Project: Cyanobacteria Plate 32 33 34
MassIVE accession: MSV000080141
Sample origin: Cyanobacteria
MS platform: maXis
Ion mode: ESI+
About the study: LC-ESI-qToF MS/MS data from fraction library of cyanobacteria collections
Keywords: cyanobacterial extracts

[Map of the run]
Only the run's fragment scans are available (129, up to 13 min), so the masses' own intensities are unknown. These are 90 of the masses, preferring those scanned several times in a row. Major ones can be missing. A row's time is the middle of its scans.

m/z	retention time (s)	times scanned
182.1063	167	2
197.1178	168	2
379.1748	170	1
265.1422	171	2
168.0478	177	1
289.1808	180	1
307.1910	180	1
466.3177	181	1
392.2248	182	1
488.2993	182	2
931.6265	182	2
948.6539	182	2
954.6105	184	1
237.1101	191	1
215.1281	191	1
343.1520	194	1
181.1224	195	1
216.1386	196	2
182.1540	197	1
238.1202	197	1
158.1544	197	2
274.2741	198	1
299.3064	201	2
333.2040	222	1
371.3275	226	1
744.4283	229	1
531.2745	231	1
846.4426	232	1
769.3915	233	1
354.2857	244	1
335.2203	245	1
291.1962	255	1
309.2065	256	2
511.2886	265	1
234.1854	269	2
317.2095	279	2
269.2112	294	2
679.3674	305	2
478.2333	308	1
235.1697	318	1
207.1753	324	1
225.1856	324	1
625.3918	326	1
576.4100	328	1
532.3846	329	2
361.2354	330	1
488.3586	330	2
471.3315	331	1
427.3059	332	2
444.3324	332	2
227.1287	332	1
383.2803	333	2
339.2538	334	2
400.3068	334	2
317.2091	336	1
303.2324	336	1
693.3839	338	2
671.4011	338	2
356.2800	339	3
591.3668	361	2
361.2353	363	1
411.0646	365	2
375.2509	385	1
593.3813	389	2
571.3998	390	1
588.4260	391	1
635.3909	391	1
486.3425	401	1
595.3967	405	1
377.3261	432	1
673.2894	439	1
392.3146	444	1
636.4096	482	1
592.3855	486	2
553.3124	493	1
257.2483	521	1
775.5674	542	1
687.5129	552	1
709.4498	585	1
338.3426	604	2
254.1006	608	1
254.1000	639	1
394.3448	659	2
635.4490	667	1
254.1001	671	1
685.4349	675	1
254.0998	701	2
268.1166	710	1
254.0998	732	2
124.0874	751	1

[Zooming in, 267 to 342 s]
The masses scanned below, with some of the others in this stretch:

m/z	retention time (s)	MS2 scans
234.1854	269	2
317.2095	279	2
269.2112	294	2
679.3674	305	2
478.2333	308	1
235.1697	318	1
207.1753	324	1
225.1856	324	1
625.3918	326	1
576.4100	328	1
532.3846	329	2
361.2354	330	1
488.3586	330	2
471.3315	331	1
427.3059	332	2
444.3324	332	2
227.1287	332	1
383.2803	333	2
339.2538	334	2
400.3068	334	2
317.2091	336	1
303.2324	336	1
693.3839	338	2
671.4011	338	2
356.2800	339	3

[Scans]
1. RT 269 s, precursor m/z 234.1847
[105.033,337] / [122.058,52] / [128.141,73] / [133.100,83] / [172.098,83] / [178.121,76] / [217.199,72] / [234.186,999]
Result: Composition C15H24NO+; not identified further. This scan alone may not settle the call.
Peaks:
- m/z 105.033 C7H5O+
- m/z 133.100 C10H13+
- m/z 234.186 precursor

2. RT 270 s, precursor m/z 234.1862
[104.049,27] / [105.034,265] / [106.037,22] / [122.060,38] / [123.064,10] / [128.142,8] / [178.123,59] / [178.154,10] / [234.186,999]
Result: Tentatively N,N-dibutylbenzamide, CCCCN(CCCC)C(=O)c1ccccc1 (C15H23NO, [M+H]+).
Peaks:
- m/z 104.049 C7H6N+
- m/z 105.034 C7H5O+
- m/z 122.060 C7H8NO+
- m/z 178.123 C11H16NO+ loss of C4H8
- m/z 234.186 precursor
Chance of each structure for C15H23NO [M+H]+:
- N,N-dibutylbenzamide, CCCCN(CCCC)C(=O)c1ccccc1, p=0.51
- other, p=0.49

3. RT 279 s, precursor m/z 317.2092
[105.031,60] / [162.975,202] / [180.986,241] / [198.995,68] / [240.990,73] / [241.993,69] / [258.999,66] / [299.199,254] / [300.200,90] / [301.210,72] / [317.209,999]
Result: Likely formula C18H30O3 ([M+Na]+, ion C18H30NaO3+).

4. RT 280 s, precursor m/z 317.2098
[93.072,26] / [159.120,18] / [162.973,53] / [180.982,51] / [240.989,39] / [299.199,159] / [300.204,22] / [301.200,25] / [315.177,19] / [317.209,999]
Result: Likely formula C18H30O3 ([M+Na]+, ion C18H30NaO3+).

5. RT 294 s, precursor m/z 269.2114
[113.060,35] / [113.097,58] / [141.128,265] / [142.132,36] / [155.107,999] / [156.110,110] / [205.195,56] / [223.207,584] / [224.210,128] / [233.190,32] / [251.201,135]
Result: Composition C16H29O3+; not identified further.
Peaks:
- m/z 113.097 C7H13O+
- m/z 141.128 C9H17O+
- m/z 155.107 C9H15O2+
- m/z 205.195 C15H25+ loss of CH2O2 + H2O
- m/z 223.207 C15H27O+ loss of CH2O2
- m/z 251.201 C16H27O2+ loss of H2O

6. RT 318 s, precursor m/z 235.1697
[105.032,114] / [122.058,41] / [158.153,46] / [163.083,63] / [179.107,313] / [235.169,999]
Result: Likely formula C15H22O2 ([M+H]+, ion C15H23O2+).
Peaks:
- m/z 179.107 C11H15O2+ loss of C4H8
- m/z 235.169 precursor

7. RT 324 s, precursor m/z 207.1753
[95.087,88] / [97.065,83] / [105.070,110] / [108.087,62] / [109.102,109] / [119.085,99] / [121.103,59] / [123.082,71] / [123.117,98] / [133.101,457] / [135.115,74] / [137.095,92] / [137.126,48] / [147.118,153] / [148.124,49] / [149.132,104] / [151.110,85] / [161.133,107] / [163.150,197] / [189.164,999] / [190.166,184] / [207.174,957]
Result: Composition C14H23O+; not identified further.
Peaks:
- m/z 97.065 C6H9O+
- m/z 105.070 C8H9+
- m/z 109.102 C8H13+ loss of C6H10O
- m/z 119.085 C9H11+ loss of C5H12O
- m/z 123.117 C9H15+ loss of C5H8O
- m/z 133.101 C10H13+ loss of C4H10O
- m/z 137.095 C9H13O+ loss of C5H10
- m/z 149.132 C11H17+ loss of C3H6O
- m/z 161.133 C12H17+ loss of C2H6O
- m/z 189.164 C14H21+ loss of H2O
- m/z 207.174 precursor

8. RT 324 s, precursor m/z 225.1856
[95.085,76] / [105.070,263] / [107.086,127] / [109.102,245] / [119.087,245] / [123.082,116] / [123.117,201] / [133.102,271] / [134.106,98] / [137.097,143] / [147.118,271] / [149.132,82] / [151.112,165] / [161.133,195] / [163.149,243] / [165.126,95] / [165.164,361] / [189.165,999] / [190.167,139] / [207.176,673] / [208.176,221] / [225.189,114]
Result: Likely formula C14H24O2 ([M+H]+, ion C14H25O2+).
Peaks:
- m/z 95.085 C7H11+
- m/z 105.070 C8H9+
- m/z 107.086 C8H11+
- m/z 109.102 C8H13+
- m/z 119.087 C9H11+
- m/z 123.117 C9H15+
- m/z 137.097 C9H13O+ loss of C5H12O
- m/z 147.118 C11H15+
- m/z 149.132 C11H17+ loss of C3H8O2
- m/z 151.112 C10H15O+ loss of C4H10O
- m/z 161.133 C12H17+
- m/z 163.149 C12H19+ loss of C2H6O2
- m/z 165.164 C12H21+ loss of C2H4O2
- m/z 189.165 C14H21+ loss of 2 H2O

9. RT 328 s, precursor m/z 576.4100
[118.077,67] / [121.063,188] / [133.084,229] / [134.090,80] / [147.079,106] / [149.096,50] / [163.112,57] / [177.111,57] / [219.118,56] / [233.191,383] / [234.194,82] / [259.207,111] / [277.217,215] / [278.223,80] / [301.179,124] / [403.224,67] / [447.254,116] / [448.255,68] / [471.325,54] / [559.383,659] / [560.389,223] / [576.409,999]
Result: Likely Anapoe-X-114, CC(C)(C)CC(C)(C)c1ccc(OCCOCCOCCOCCOCCOCCOCCOCCO)cc1 (C30H54O9, [M+NH4]+).
Peaks:
- m/z 118.077 C9H10+•
- m/z 149.096 C10H13O+
- m/z 163.112 C11H15O+
- m/z 177.111 C8H17O4+
- m/z 233.191 C16H25O+
- m/z 277.217 C18H29O2+
- m/z 301.179 C19H25O3+
- m/z 448.255 C21H38NO9+
- m/z 559.383 C30H55O9+ loss of NH3
- m/z 576.409 precursor
Chance of each structure for C30H54O9 [M+NH4]+:
- Anapoe-X-114, CC(C)(C)CC(C)(C)c1ccc(OCCOCCOCCOCCOCCOCCOCCOCCO)cc1, p=0.72
- CCCCCCCCc1ccc(OCCOCCOCCOCCOCCOCCOCCOCCO)cc1, p=0.04
- other, p=0.24

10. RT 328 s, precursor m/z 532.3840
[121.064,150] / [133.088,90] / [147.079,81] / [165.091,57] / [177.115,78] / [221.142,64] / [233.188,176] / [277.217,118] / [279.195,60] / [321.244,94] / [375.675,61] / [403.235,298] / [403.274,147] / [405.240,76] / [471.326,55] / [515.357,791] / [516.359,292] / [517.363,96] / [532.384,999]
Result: Likely CC(C)(C)CC(C)(C)c1ccc(OCCOCCOCCOCCOCCOCCOCCO)cc1 (C28H50O8, [M+NH4]+). Likely class: Benzene and substituted derivatives.
Peaks:
- m/z 121.064 C8H9O+
- m/z 147.079 C10H11O+
- m/z 165.091 C10H13O2+
- m/z 233.188 C16H25O+
- m/z 277.217 C18H29O2+
- m/z 279.195 C17H27O3+
- m/z 515.357 C28H51O8+ loss of NH3
- m/z 532.384 precursor
Chance of each structure for C28H50O8 [M+NH4]+:
- CC(C)(C)CC(C)(C)c1ccc(OCCOCCOCCOCCOCCOCCOCCO)cc1, p=0.75
- CCCCCC(C)(C)c1ccc(OCCOCCOCCOCCOCCOCCOCCO)cc1, p=0.04
- other, p=0.21

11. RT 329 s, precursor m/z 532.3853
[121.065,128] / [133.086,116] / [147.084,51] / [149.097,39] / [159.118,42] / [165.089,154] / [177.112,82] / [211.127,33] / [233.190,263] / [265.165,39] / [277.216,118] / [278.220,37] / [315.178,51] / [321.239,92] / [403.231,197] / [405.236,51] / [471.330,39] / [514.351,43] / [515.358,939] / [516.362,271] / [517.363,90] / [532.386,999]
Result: Likely CC(C)(C)CC(C)(C)c1ccc(OCCOCCOCCOCCOCCOCCOCCO)cc1 (C28H50O8, [M+NH4]+).
Peaks:
- m/z 121.065 C8H9O+
- m/z 149.097 C10H13O+
- m/z 159.118 C12H15+
- m/z 233.190 C16H25O+
- m/z 265.165 C12H25O6+
- m/z 277.216 C18H29O2+
- m/z 315.178 C16H27O6+
- m/z 403.231 C20H35O8+
- m/z 471.330 C26H47O7+ loss of C2H7NO
- m/z 515.358 C28H51O8+ loss of NH3
- m/z 532.386 precursor
Chance of each structure for C28H50O8 [M+NH4]+:
- CC(C)(C)CC(C)(C)c1ccc(OCCOCCOCCOCCOCCOCCOCCO)cc1, p=0.75
- CCCCCC(C)(C)c1ccc(OCCOCCOCCOCCOCCOCCOCCO)cc1, p=0.04
- other, p=0.21

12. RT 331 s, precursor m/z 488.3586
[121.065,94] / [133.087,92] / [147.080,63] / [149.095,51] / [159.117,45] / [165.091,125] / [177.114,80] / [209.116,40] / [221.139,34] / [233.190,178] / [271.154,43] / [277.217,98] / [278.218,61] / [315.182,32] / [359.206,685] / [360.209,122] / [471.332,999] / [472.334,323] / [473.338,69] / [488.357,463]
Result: Likely CC(C)(C)CC(C)(C)c1ccc(OCCOCCOCCOCCOCCOCCO)cc1 (C26H46O7, [M+NH4]+).
Peaks:
- m/z 121.065 C8H9O+
- m/z 147.080 C10H11O+
- m/z 149.095 C10H13O+
- m/z 159.117 C12H15+
- m/z 165.091 C10H13O2+
- m/z 233.190 C16H25O+
- m/z 271.154 C14H23O5+
- m/z 359.206 C18H31O7+
- m/z 471.332 C26H47O7+ loss of NH3
- m/z 488.357 precursor
Chance of each structure for C26H46O7 [M+NH4]+:
- CC(C)(C)CC(C)(C)c1ccc(OCCOCCOCCOCCOCCOCCO)cc1, p=0.75
- other, p=0.25

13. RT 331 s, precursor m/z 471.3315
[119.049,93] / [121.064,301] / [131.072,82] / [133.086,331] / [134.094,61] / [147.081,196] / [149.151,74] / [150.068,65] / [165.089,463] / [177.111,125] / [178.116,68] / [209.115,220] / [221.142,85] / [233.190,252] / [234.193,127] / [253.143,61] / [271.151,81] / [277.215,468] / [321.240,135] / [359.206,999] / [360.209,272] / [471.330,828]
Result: Appears at about the same time as scan 12, and together they fit one molecule, C26H46O7, as [M+NH4]+ there and [M+H]+ here. Tentatively CC(C)(C)CC(C)(C)c1ccc(OCCOCCOCCOCCOCCOCCO)cc1 (C26H46O7, [M+H]+).
Peaks:
- m/z 119.049 C8H7O+
- m/z 121.064 C8H9O+
- m/z 147.081 C10H11O+
- m/z 233.190 C16H25O+
- m/z 253.143 C14H21O4+
- m/z 277.215 C18H29O2+
- m/z 359.206 C18H31O7+
- m/z 471.330 precursor
Chance of each structure for C26H46O7 [M+H]+:
- CC(C)(C)CC(C)(C)c1ccc(OCCOCCOCCOCCOCCOCCO)cc1, p=0.59
- other, p=0.41

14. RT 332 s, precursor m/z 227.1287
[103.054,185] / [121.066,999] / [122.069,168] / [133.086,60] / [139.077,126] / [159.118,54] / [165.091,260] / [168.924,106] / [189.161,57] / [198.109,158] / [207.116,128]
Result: Likely formula C12H18O4 ([M+H]+, ion C12H19O4+). This scan alone may not settle the call.
Peaks:
- m/z 103.054 C8H7+
- m/z 121.066 C8H9O+
- m/z 133.086 C6H13O3+ loss of C6H6O
- m/z 165.091 C10H13O2+ loss of C2H6O2

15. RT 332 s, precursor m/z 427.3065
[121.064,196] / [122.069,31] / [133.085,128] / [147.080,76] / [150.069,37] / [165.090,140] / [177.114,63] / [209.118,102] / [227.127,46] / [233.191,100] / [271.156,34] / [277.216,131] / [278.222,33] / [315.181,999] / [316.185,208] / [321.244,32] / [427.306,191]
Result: Likely CC(C)(C)CC(C)(C)c1ccc(OCCOCCOCCOCCOCCO)cc1 (C24H42O6, [M+H]+). Likely class: Benzene and substituted derivatives.
Peaks:
- m/z 121.064 C8H9O+
- m/z 147.080 C10H11O+
- m/z 165.090 C10H13O2+
- m/z 209.118 C12H17O3+
- m/z 227.127 C12H19O4+
- m/z 233.191 C16H25O+
- m/z 277.216 C18H29O2+
- m/z 315.181 C16H27O6+
- m/z 427.306 precursor
Chance of each structure for C24H42O6 [M+H]+:
- CC(C)(C)CC(C)(C)c1ccc(OCCOCCOCCOCCOCCO)cc1, p=0.72
- other, p=0.28

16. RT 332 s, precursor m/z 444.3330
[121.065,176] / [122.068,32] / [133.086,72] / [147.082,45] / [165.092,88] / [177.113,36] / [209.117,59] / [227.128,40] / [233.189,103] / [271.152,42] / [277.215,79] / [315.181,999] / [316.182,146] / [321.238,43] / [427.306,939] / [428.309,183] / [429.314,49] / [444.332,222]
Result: Appears at about the same time as scan 15, and together they fit one molecule, C24H42O6, as [M+H]+ there and [M+NH4]+ here. Likely CC(C)(C)CC(C)(C)c1ccc(OCCOCCOCCOCCOCCO)cc1 (C24H42O6, [M+NH4]+).
Peaks:
- m/z 121.065 C8H9O+
- m/z 165.092 C10H13O2+
- m/z 209.117 C12H17O3+
- m/z 227.128 C12H19O4+
- m/z 233.189 C16H25O+
- m/z 315.181 C16H27O6+
- m/z 427.306 C24H43O6+ loss of NH3
- m/z 444.332 precursor
Chance of each structure for C24H42O6 [M+NH4]+:
- CC(C)(C)CC(C)(C)c1ccc(OCCOCCOCCOCCOCCO)cc1, p=0.75
- CCCCCC(C)(C)c1ccc(OCCOCCOCCOCCOCCO)cc1, p=0.05
- other, p=0.20

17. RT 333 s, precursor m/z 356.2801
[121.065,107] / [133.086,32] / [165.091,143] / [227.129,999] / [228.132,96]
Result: Tentatively CC(C)(C)CC(C)(C)c1ccc(OCCOCCOCCO)cc1 (C20H34O4, [M+NH4]+).
Peaks:
- m/z 121.065 C8H9O+
- m/z 165.091 C10H13O2+
- m/z 227.129 C12H19O4+
Chance of each structure for C20H34O4 [M+NH4]+:
- CC(C)(C)CC(C)(C)c1ccc(OCCOCCOCCO)cc1, p=0.63
- CCCCCC(C)(C)c1ccc(OCCOCCOCCO)cc1, p=0.06
- other, p=0.31

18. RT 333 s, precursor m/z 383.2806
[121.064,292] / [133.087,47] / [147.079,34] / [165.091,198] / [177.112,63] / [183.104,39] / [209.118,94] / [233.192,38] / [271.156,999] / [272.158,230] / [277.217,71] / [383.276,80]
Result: Tentatively Triton X-45(n=4), CC(C)(C)CC(C)(C)c1ccc(OCCOCCOCCOCCO)cc1 (C22H38O5, [M+H]+).
Peaks:
- m/z 121.064 C8H9O+
- m/z 165.091 C10H13O2+
- m/z 209.118 C12H17O3+
- m/z 271.156 C14H23O5+
- m/z 277.217 C18H29O2+
- m/z 383.276 precursor
Chance of each structure for C22H38O5 [M+H]+:
- Triton X-45(n=4), CC(C)(C)CC(C)(C)c1ccc(OCCOCCOCCOCCO)cc1, p=0.69
- CCCCCC(C)(C)c1ccc(OCCOCCOCCOCCO)cc1, p=0.04
- other, p=0.27

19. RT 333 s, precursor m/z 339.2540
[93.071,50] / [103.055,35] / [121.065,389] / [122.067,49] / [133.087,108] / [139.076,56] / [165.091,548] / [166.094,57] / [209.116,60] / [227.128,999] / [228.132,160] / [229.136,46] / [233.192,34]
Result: Appears at about the same time as scan 17, and together they fit one molecule, C20H34O4, as [M+NH4]+ there and [M+H]+ here. Tentatively CC(C)(C)CC(C)(C)c1ccc(OCCOCCOCCO)cc1 (C20H34O4, [M+H]+).
Peaks:
- m/z 121.065 C8H9O+
- m/z 139.076 C8H11O2+
- m/z 165.091 C10H13O2+
- m/z 209.116 C12H17O3+
- m/z 227.128 C12H19O4+
Chance of each structure for C20H34O4 [M+H]+:
- CC(C)(C)CC(C)(C)c1ccc(OCCOCCOCCO)cc1, p=0.67
- CCCCCC(C)(C)c1ccc(OCCOCCOCCO)cc1, p=0.03
- other, p=0.30

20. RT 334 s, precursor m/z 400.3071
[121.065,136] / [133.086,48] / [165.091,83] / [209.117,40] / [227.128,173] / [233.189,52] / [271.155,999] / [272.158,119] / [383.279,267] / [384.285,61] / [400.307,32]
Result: Elutes with scan 18, and the two masses fit one molecule, C22H38O5, as [M+H]+ there and [M+NH4]+ here. Tentatively Triton X-45(n=4), CC(C)(C)CC(C)(C)c1ccc(OCCOCCOCCOCCO)cc1 (C22H38O5, [M+NH4]+). Likely class: Benzene and substituted derivatives.
Peaks:
- m/z 121.065 C8H9O+
- m/z 165.091 C10H13O2+
- m/z 209.117 C12H17O3+
- m/z 227.128 C12H19O4+
- m/z 271.155 C14H23O5+
- m/z 383.279 C22H39O5+ loss of NH3
- m/z 400.307 precursor
Chance of each structure for C22H38O5 [M+NH4]+:
- Triton X-45(n=4), CC(C)(C)CC(C)(C)c1ccc(OCCOCCOCCOCCO)cc1, p=0.67
- CCCCCC(C)(C)c1ccc(OCCOCCOCCOCCO)cc1, p=0.03
- other, p=0.30

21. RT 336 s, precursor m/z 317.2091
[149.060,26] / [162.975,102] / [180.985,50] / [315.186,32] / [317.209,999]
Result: Composition C20H29O3+; not identified further. This scan alone may not settle the call.

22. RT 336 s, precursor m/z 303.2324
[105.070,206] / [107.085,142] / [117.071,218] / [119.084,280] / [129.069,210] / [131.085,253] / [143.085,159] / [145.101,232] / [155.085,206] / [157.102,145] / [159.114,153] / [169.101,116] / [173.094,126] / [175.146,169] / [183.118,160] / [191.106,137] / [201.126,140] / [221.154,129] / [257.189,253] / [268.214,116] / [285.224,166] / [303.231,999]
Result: Composition C20H31O2+; not identified further.

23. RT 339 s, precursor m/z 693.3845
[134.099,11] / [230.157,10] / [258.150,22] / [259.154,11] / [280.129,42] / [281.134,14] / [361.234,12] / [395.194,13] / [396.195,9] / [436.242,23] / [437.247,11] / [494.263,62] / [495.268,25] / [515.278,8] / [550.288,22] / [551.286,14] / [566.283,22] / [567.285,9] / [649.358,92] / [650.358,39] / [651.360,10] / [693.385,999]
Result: Likely formula C36H54N4O8 ([M+Na]+, ion C36H54N4NaO8+). Likely class: Peptidomimetics.
Peaks:
- m/z 258.150 C16H20NO2+
- m/z 396.195 C25H27NNaO2+
- m/z 650.358 C35H51N2NaO8+•
- m/z 693.385 precursor

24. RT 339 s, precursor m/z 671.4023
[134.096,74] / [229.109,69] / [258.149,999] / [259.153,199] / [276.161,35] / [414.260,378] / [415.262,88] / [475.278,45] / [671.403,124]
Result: Elutes with scan 23, and together they fit one molecule, C36H54N4O8, as [M+Na]+ there and [M+H]+ here. The ion is then C36H55N4O8+.
Peaks:
- m/z 134.096 C9H12N+
- m/z 258.149 C16H20NO2+
- m/z 414.260 C20H36N3O6+
- m/z 671.403 precursor

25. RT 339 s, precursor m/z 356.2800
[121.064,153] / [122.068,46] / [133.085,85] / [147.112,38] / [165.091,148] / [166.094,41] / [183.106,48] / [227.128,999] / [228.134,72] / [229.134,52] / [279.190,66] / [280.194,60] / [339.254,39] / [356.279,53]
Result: Tentatively CC(C)(C)CC(C)(C)c1ccc(OCCOCCOCCO)cc1 (C20H34O4, [M+NH4]+).
Peaks:
- m/z 121.064 C8H9O+
- m/z 165.091 C10H13O2+
- m/z 227.128 C12H19O4+
- m/z 356.279 precursor
Chance of each structure for C20H34O4 [M+NH4]+:
- CC(C)(C)CC(C)(C)c1ccc(OCCOCCOCCO)cc1, p=0.62
- CCCCCC(C)(C)c1ccc(OCCOCCOCCO)cc1, p=0.06
- other, p=0.32

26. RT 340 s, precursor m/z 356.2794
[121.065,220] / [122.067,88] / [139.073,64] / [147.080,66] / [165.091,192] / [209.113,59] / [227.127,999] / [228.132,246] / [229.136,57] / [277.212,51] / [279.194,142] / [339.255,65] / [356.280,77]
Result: Tentatively CC(C)(C)CC(C)(C)c1ccc(OCCOCCOCCO)cc1 (C20H34O4, [M+NH4]+).
Peaks:
- m/z 121.065 C8H9O+
- m/z 147.080 C10H11O+
- m/z 165.091 C10H13O2+
- m/z 227.127 C12H19O4+
- m/z 279.194 C17H27O3+
- m/z 356.280 precursor
Chance of each structure for C20H34O4 [M+NH4]+:
- CC(C)(C)CC(C)(C)c1ccc(OCCOCCOCCO)cc1, p=0.61
- CCCCCC(C)(C)c1ccc(OCCOCCOCCO)cc1, p=0.06
- other, p=0.33

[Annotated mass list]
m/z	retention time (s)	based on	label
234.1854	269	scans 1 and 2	tentatively N,N-dibutylbenzamide, C15H23NO [M+H]+, usually a lab contaminant
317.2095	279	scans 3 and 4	probably C18H30O3 [M+Na]+
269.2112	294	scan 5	C16H29O3+
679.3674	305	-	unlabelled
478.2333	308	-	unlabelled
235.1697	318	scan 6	probably C15H22O2 [M+H]+
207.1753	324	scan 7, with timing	probably [M+H-H2O]+ of the molecule that gives 225.1856 (C14H24O2)
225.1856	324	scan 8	probably C14H24O2 [M+H]+
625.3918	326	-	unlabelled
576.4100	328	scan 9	likely Anapoe-X-114, C30H54O9 [M+NH4]+, usually a lab contaminant
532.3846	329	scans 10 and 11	likely CC(C)(C)CC(C)(C)c1ccc(OCCOCCOCCOCCOCCOCCOCCO)cc1, C28H50O8 [M+NH4]+, usually a lab contaminant
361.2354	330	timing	probably [M+Na]+ of the molecule that gives 339.2538 (tentatively CC(C)(C)CC(C)(C)c1ccc(OCCOCCOCCO)cc1), usually a lab contaminant
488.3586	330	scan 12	likely CC(C)(C)CC(C)(C)c1ccc(OCCOCCOCCOCCOCCOCCO)cc1, C26H46O7 [M+NH4]+, usually a lab contaminant
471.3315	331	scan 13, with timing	probably [M+H]+ of the molecule that gives 488.3586 (C26H46O7), usually a lab contaminant
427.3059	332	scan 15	likely CC(C)(C)CC(C)(C)c1ccc(OCCOCCOCCOCCOCCO)cc1, C24H42O6 [M+H]+, usually a lab contaminant
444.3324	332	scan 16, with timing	probably [M+NH4]+ of the molecule that gives 427.3059 (likely CC(C)(C)CC(C)(C)c1ccc(OCCOCCOCCOCCOCCO)cc1), usually a lab contaminant
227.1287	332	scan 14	probably C12H18O4 [M+H]+
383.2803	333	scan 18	tentatively Triton X-45(n=4), C22H38O5 [M+H]+, usually a lab contaminant
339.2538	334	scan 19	tentatively CC(C)(C)CC(C)(C)c1ccc(OCCOCCOCCO)cc1, C20H34O4 [M+H]+, usually a lab contaminant
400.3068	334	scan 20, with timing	probably [M+NH4]+ of the molecule that gives 383.2803 (tentatively Triton X-45(n=4)), usually a lab contaminant
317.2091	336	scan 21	probably C20H29O3+
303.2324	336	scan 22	probably C20H31O2+
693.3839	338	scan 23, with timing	probably [M+Na]+ of the molecule that gives 671.4011 (C36H54N4O8)
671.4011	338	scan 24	probably C36H54N4O8 [M+H]+
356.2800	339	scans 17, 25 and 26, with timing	probably [M+NH4]+ of the molecule that gives 339.2538 (tentatively CC(C)(C)CC(C)(C)c1ccc(OCCOCCOCCO)cc1), usually a lab contaminant

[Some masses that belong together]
- At 324 s, 2 masses probably come from one molecule, C14H24O2: 225.1856 [M+H]+ and 207.1753 [M+H-H2O]+.
- At 330 s, 2 masses probably come from one molecule, likely CC(C)(C)CC(C)(C)c1ccc(OCCOCCOCCOCCOCCOCCO)cc1 (C26H46O7), usually a lab contaminant: 488.3586 [M+NH4]+ and 471.3315 [M+H]+.
- At 332 s, 2 masses probably come from one molecule, likely CC(C)(C)CC(C)(C)c1ccc(OCCOCCOCCOCCOCCO)cc1 (C24H42O6), usually a lab contaminant: 427.3059 [M+H]+ and 444.3324 [M+NH4]+.
- At 333 s, 2 masses probably come from one molecule, tentatively Triton X-45(n=4) (C22H38O5), usually a lab contaminant: 383.2803 [M+H]+ and 400.3068 [M+NH4]+.
- At 334 s, 3 masses probably come from one molecule, tentatively CC(C)(C)CC(C)(C)c1ccc(OCCOCCOCCO)cc1 (C20H34O4), usually a lab contaminant: 339.2538 [M+H]+, 361.2354 [M+Na]+ and 356.2800 [M+NH4]+.
- At 338 s, 2 masses probably come from one molecule, C36H54N4O8: 671.4011 [M+H]+ and 693.3839 [M+Na]+.